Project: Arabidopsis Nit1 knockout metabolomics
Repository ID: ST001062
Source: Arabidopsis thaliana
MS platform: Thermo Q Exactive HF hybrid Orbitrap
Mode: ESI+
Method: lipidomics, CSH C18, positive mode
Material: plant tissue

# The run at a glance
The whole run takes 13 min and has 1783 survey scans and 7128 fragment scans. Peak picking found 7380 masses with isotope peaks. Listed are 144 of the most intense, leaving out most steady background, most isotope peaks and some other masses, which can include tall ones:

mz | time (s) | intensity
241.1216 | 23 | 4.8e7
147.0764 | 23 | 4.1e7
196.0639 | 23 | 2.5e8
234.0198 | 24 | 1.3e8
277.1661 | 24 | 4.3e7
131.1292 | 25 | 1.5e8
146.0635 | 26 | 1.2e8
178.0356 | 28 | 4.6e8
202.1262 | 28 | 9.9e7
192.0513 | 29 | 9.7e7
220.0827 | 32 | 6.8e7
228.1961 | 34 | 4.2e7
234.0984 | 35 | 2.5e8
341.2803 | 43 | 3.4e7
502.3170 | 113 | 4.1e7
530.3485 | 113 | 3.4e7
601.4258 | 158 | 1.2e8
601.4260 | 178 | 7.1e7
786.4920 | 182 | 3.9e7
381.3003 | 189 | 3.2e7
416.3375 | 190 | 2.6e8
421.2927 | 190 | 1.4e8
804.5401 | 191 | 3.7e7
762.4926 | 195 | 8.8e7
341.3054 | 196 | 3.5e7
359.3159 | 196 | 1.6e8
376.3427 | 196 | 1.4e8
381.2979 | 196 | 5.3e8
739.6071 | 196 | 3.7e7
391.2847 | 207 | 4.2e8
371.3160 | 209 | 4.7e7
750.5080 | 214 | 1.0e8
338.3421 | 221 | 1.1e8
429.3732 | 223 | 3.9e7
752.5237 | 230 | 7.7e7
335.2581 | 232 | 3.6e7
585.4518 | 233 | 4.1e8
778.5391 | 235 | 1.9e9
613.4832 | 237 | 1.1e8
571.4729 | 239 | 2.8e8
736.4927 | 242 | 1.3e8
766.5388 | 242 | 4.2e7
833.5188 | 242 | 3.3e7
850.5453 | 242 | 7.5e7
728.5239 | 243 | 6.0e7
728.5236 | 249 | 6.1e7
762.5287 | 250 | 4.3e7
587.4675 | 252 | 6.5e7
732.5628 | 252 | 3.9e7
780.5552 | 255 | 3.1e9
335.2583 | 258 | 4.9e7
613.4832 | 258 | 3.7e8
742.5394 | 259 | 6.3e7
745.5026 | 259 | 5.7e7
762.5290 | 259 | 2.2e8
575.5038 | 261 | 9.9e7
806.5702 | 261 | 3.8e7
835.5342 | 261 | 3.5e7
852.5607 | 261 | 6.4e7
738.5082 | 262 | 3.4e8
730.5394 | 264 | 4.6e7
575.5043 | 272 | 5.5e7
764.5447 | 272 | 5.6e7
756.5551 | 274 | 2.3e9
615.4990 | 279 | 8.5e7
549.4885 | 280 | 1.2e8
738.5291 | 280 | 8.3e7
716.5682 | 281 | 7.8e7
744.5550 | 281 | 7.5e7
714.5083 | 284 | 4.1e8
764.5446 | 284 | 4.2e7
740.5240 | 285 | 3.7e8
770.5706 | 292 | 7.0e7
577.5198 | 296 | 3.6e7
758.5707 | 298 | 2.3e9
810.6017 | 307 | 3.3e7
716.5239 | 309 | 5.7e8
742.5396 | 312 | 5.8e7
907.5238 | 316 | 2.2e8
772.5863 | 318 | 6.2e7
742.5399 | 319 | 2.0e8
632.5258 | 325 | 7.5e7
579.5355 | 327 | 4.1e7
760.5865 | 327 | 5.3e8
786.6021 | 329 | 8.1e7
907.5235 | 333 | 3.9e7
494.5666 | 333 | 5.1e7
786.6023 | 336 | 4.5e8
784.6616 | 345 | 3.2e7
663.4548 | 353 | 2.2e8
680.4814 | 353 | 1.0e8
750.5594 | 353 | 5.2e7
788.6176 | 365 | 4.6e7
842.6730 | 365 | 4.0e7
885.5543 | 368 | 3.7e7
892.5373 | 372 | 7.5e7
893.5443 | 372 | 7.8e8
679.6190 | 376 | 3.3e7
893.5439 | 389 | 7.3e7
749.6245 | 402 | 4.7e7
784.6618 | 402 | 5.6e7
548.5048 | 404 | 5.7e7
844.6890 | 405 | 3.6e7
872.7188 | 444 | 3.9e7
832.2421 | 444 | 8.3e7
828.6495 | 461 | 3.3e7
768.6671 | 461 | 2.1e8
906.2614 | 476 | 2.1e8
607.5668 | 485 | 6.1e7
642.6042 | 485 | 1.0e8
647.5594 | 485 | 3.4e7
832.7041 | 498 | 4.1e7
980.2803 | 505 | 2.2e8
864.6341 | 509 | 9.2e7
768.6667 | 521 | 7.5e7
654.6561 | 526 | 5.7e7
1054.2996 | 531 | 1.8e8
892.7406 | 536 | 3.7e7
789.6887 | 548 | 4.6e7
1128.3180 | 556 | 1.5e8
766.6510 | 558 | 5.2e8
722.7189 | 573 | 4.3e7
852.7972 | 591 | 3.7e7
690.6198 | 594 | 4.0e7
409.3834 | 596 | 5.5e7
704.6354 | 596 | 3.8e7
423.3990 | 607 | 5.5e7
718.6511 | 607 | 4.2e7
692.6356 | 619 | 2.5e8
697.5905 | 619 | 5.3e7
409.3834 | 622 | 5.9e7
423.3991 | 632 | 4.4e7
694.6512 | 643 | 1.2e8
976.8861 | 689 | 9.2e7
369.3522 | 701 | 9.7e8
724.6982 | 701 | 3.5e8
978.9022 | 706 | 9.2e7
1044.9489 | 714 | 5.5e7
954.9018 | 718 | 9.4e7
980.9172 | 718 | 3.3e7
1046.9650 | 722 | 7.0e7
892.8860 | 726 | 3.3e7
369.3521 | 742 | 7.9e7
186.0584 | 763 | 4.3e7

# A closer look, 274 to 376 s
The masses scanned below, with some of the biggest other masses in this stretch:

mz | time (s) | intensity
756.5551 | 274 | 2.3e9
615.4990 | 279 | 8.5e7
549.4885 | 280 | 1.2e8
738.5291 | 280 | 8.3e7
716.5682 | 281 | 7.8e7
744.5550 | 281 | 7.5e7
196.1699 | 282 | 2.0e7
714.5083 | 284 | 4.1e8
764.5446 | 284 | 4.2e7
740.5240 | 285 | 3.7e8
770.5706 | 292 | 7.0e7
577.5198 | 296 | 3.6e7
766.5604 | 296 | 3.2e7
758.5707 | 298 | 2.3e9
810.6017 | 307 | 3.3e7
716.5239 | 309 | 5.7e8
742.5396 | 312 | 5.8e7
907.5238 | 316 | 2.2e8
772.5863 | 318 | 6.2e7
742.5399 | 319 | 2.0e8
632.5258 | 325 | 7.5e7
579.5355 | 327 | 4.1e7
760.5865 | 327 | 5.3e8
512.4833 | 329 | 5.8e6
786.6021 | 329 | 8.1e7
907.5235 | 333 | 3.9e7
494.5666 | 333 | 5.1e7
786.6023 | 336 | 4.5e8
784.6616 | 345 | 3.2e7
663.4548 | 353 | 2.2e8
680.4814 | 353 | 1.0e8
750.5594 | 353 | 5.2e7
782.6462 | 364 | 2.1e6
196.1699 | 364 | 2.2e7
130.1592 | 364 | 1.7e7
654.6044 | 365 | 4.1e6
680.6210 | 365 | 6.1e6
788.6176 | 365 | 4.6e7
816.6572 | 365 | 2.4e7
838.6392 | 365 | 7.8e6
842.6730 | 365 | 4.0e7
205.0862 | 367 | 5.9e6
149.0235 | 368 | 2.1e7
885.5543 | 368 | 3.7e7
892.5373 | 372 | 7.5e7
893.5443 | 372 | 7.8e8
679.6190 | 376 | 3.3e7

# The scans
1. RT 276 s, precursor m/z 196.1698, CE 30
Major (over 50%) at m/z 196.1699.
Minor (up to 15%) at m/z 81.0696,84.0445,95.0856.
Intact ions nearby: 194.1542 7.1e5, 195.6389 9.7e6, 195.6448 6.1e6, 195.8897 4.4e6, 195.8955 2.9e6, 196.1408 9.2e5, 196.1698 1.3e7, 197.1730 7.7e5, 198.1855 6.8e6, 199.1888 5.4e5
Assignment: The ion is C12H22NO+.
Annotated peaks: 81.0696 C6H9+; 84.0445 C4H6NO+; 95.0856 C7H11+; 196.1699 C12H22NO+ (precursor)

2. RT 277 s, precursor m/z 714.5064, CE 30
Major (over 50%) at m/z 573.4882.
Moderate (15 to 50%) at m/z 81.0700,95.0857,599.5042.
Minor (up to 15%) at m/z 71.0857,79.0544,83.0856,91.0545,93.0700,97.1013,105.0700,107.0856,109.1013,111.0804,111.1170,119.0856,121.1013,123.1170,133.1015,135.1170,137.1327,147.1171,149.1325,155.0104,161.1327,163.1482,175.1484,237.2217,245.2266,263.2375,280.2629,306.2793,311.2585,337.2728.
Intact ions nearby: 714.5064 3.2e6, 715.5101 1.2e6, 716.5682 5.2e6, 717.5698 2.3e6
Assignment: Fragments are those of a phosphatidylethanolamine. Mass fits PE 34:3, C39H72NO8P, as [M+H]+.
Annotated peaks: 79.0544 C6H7+; 81.0700 C6H9+; 83.0856 C6H11+; 93.0700 C7H9+; 95.0857 C7H11+; 97.1013 C7H13+; 107.0856 C8H11+; 109.1013 C8H13+; 263.2375 C18H31O+; 573.4882 C37H65O4+

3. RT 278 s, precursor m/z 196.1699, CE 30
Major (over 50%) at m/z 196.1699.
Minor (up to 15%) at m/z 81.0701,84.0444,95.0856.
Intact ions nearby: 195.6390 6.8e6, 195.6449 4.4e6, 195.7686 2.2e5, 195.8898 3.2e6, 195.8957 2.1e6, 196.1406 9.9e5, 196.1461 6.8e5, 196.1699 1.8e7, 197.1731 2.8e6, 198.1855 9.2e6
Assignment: The ion is C12H22NO+.
Annotated peaks: 81.0701 C6H9+; 84.0444 C4H6NO+; 95.0856 C7H11+; 196.1699 C12H22NO+ (precursor)

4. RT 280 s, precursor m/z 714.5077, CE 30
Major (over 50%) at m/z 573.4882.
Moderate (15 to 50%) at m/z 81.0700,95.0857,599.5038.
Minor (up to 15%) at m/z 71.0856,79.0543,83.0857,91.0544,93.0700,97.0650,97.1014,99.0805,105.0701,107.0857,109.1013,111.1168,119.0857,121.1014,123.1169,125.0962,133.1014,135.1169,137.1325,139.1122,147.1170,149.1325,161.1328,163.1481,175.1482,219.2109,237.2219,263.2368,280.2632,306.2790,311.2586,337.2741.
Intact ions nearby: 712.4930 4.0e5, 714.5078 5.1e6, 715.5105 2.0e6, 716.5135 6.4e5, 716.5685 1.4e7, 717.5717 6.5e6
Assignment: Fragments are those of a phosphatidylethanolamine. Mass fits PE 34:3, C39H72NO8P, as [M+H]+. Only the total of carbons and double bonds is known.
Annotated peaks: 79.0543 C6H7+; 81.0700 C6H9+; 83.0857 C6H11+; 93.0700 C7H9+; 95.0857 C7H11+; 107.0857 C8H11+; 109.1013 C8H13+; 573.4882 C37H65O4+

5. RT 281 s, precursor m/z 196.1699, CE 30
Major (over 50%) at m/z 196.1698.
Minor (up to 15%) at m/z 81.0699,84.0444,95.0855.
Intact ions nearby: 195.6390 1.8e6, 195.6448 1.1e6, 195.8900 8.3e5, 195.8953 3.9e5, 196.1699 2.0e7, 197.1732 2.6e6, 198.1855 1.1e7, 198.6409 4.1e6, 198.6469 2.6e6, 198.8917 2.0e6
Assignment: The ion is C12H22NO+.
Annotated peaks: 81.0699 C6H9+; 84.0444 C4H6NO+; 95.0855 C7H11+; 196.1698 C12H22NO+ (precursor)

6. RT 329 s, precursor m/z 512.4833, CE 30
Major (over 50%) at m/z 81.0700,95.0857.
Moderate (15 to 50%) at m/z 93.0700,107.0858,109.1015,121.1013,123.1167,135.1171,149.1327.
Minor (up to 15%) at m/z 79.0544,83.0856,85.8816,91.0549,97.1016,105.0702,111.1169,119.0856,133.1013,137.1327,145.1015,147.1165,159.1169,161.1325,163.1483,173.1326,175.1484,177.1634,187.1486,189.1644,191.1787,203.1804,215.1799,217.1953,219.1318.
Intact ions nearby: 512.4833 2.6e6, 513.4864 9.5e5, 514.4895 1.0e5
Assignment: The ion is C35H62NO+. Class: Prenol lipids.
Annotated peaks: 79.0544 C6H7+; 81.0700 C6H9+; 83.0856 C6H11+; 93.0700 C7H9+; 95.0857 C7H11+; 97.1016 C7H13+; 105.0702 C8H9+; 107.0858 C8H11+; 109.1015 C8H13+; 119.0856 C9H11+; 137.1327 C10H17+; 147.1165 C11H15+; 149.1327 C11H17+; 161.1325 C12H17+; 163.1483 C12H19+; 175.1484 C13H19+; 189.1644 C14H21+; 203.1804 C15H23+

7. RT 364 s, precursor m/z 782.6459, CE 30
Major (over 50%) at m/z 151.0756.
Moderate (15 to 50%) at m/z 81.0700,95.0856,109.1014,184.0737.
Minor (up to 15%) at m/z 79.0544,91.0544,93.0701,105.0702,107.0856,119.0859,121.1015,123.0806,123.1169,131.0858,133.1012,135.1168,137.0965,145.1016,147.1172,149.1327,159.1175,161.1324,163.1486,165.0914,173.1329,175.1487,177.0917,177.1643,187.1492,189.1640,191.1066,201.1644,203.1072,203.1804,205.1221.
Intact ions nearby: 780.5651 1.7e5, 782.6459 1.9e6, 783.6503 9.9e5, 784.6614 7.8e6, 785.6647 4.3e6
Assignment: By mass alone: 163.1486 C12H19+, 161.1324 C12H17+, 151.0756 C9H11O2+, 149.1327 C11H17+, 147.1172 C11H15+, 133.1012 C10H13+, 119.0859 C9H11+, 109.1014 C8H13+, 107.0856 C8H11+, 105.0702 C8H9+, 95.0856 C7H11+, 93.0701 C7H9+, 81.0700 C6H9+.

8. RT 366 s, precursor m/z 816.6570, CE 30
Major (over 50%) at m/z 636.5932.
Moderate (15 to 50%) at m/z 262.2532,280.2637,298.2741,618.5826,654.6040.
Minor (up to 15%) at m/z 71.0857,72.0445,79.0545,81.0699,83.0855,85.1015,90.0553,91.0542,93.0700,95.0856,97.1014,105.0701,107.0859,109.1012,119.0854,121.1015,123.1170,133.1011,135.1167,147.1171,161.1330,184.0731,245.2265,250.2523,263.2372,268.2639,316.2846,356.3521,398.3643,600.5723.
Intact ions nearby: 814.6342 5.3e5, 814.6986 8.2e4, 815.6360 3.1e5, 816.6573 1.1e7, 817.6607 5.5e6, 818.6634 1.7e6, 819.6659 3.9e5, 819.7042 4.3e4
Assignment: Tentatively the lipid HexCer 40:1;O4 (C46H89NO10, [M+H]+).
Annotated peaks: 81.0699 C6H9+; 83.0855 C6H11+; 90.0553 C3H8NO2+; 93.0700 C7H9+; 95.0856 C7H11+; 107.0859 C8H11+; 109.1012 C8H13+; 119.0854 C9H11+; 133.1011 C10H13+; 245.2265 C18H29+; 250.2523 C17H32N+; 262.2532 C18H32N+; 263.2372 C18H31O+; 280.2637 C18H34NO+; 298.2741 C18H36NO2+; 356.3521 C22H46NO2+; 618.5826 C40H76NO3+; 636.5932 C40H78NO4+; 654.6040 C40H80NO5+

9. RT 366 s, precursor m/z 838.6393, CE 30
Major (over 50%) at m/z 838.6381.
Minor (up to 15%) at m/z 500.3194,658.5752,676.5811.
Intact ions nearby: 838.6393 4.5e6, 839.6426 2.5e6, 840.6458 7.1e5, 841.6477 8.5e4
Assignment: Comes out with scan 8, and the two masses fit one molecule, C46H89NO10, as [M+H]+ there and [M+Na]+ here. That would make the ion C46H89NNaO10+.
Annotated peaks: 500.3194 C24H47NNaO8+; 658.5752 C40H77NNaO4+; 838.6381 C46H89NNaO10+ (precursor)

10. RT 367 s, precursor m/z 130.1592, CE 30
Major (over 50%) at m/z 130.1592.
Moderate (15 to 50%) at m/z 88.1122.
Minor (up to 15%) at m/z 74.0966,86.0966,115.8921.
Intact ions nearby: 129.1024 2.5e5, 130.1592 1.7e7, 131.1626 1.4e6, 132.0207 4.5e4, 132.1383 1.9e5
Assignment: The ion is C8H20N+. Class: Organonitrogen compounds.
Annotated peaks: 74.0966 C4H12N+; 88.1122 C5H14N+; 130.1592 C8H20N+ (precursor)

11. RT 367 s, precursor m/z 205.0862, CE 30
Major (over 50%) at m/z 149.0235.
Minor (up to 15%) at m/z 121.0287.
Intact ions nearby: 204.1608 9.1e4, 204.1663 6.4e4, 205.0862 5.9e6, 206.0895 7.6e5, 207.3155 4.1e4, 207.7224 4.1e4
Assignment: The ion is C12H13O3+. Possibly formed in the source.
Annotated peaks: 149.0235 C8H5O3+

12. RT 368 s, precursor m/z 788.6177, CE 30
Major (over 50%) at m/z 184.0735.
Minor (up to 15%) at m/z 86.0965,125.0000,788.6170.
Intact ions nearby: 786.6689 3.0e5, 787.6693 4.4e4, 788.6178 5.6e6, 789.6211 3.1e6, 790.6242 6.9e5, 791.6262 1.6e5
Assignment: [M+H]+ of PC 36:1, C44H86NO8P.
Annotated peaks: 86.0965 C5H12N+; 125.0000 C2H6O4P+; 184.0735 C5H15NO4P+; 788.6170 C44H87NO8P+ (precursor)

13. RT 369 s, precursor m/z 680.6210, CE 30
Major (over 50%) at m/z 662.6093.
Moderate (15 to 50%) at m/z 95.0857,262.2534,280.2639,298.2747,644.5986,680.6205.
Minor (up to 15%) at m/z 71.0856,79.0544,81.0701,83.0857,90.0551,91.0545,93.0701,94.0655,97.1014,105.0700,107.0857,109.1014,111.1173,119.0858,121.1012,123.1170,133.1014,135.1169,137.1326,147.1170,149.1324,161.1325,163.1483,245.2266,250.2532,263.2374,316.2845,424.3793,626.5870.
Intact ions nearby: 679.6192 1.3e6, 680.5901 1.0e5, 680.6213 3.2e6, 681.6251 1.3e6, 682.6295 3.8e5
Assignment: The ion is C42H82NO5+.
Annotated peaks: 79.0544 C6H7+; 81.0701 C6H9+; 83.0857 C6H11+; 91.0545 C7H7+; 93.0701 C7H9+; 95.0857 C7H11+; 97.1014 C7H13+; 107.0857 C8H11+; 109.1014 C8H13+; 119.0858 C9H11+; 133.1014 C10H13+; 245.2266 C18H29+; 262.2534 C18H32N+; 263.2374 C18H31O+; 280.2639 C18H34NO+; 298.2747 C18H36NO2+; 424.3793 C26H50NO3+; 626.5870 C42H76NO2+; 644.5986 C42H78NO3+; 662.6093 C42H80NO4+; 680.6205 C42H82NO5+ (precursor)

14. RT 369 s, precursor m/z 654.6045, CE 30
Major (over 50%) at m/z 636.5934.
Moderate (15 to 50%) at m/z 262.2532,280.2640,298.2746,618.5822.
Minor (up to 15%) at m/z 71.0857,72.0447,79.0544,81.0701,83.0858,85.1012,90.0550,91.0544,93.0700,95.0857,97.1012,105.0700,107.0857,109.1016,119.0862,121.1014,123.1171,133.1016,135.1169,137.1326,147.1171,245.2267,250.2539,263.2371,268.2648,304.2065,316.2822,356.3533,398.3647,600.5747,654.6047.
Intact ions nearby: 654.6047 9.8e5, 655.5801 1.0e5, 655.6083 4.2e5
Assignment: Elutes with scan 8, whose fragments include this mass, so it may be a piece broken off in the ion source. From this scan alone: The ion is C40H80NO5+. Class: Sphingolipids.
Annotated peaks: 81.0701 C6H9+; 83.0858 C6H11+; 95.0857 C7H11+; 133.1016 C10H13+; 245.2267 C18H29+; 262.2532 C18H32N+; 263.2371 C18H31O+; 280.2640 C18H34NO+; 298.2746 C18H36NO2+; 356.3533 C22H46NO2+; 618.5822 C40H76NO3+; 636.5934 C40H78NO4+; 654.6047 C40H80NO5+ (precursor)

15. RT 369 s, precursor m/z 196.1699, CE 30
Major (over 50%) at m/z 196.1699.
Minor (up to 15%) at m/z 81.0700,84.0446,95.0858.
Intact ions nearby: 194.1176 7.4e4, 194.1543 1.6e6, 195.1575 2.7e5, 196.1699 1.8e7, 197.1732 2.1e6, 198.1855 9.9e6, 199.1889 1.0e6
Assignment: The ion is C12H22NO+.
Annotated peaks: 81.0700 C6H9+; 84.0446 C4H6NO+; 95.0858 C7H11+; 196.1699 C12H22NO+ (precursor)

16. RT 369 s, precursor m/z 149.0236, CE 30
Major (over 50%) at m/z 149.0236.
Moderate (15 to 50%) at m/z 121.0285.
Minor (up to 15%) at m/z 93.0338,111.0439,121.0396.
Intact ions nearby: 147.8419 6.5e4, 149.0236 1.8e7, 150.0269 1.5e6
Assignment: The ion is C8H5O3+.
Annotated peaks: 93.0338 C6H5O+; 121.0285 C7H5O2+; 149.0236 C8H5O3+ (precursor)

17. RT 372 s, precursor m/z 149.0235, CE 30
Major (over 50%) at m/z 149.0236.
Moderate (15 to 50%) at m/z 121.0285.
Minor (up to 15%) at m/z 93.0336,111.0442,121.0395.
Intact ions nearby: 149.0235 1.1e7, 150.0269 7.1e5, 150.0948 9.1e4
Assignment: The ion is C8H5O3+.
Annotated peaks: 93.0336 C6H5O+; 121.0285 C7H5O2+; 149.0236 C8H5O3+ (precursor)

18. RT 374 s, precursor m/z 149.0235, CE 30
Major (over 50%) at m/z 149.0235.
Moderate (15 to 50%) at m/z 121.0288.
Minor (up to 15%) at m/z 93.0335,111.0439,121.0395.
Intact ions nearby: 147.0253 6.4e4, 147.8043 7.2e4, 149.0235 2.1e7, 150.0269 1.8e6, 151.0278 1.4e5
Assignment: The ion is C8H5O3+.
Annotated peaks: 93.0335 C6H5O+; 121.0288 C7H5O2+; 149.0235 C8H5O3+ (precursor)

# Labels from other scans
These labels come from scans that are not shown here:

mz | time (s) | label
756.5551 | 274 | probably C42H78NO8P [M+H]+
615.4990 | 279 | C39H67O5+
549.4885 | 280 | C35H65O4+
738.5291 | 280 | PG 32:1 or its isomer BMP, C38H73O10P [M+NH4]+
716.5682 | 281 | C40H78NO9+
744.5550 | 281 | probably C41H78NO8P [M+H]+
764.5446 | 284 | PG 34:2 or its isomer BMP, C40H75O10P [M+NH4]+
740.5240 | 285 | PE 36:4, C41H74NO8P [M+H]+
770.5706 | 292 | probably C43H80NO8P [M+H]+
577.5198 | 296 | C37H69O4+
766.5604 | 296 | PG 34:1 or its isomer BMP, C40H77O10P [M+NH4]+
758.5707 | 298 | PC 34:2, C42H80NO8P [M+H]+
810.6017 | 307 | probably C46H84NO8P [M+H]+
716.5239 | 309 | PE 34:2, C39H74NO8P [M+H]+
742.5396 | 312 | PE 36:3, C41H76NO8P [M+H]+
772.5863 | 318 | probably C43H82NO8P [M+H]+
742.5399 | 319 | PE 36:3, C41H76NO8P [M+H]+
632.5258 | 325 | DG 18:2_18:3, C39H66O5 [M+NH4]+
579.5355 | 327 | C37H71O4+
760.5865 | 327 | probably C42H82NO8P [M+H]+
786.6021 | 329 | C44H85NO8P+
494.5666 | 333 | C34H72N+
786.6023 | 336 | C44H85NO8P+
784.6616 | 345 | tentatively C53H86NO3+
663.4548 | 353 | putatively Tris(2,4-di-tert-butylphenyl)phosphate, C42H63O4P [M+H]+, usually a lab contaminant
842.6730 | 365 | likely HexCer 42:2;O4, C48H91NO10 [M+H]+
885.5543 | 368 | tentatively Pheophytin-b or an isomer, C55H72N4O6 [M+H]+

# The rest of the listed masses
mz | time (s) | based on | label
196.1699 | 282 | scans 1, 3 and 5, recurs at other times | C12H22NO+ (perhaps background, or a peak's tail)
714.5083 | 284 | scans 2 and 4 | PE 34:3, C39H72NO8P [M+H]+
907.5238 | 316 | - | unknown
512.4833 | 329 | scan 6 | C35H62NO+
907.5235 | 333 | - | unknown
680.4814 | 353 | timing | probably [M+NH4]+ of the molecule that gives 663.4548 (putatively Tris(2,4-di-tert-butylphenyl)phosphate), usually a lab contaminant
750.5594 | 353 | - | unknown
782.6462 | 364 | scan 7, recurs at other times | unknown (perhaps background, or a peak's tail)
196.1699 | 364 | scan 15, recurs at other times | C12H22NO+ (perhaps background, or a peak's tail)
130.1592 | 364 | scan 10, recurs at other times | C8H20N+ (perhaps background, or a peak's tail)
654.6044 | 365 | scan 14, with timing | C40H80NO5+, probably an in-source fragment of the molecule that gives 816.6572 (tentatively HexCer 40:1;O4)
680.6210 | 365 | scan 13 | C42H82NO5+
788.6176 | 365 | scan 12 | PC 36:1, C44H86NO8P [M+H]+
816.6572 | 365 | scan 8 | tentatively HexCer 40:1;O4, C46H89NO10 [M+H]+
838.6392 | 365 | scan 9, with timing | probably [M+Na]+ of the molecule that gives 816.6572 (tentatively HexCer 40:1;O4)
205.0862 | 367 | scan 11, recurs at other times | C12H13O3+ (perhaps background, or a peak's tail)
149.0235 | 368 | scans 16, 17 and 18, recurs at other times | C8H5O3+ (perhaps background, or a peak's tail)
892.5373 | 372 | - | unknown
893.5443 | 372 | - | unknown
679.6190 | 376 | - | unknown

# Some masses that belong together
- At 353 s, 2 masses probably come from one molecule, putatively Tris(2,4-di-tert-butylphenyl)phosphate (C42H63O4P), usually a lab contaminant: 663.4548 [M+H]+ and 680.4814 [M+NH4]+.
- At 365 s, 3 masses probably come from one molecule, tentatively HexCer 40:1;O4 (C46H89NO10): 816.6572 [M+H]+, 838.6392 [M+Na]+ and 654.6044 fragment.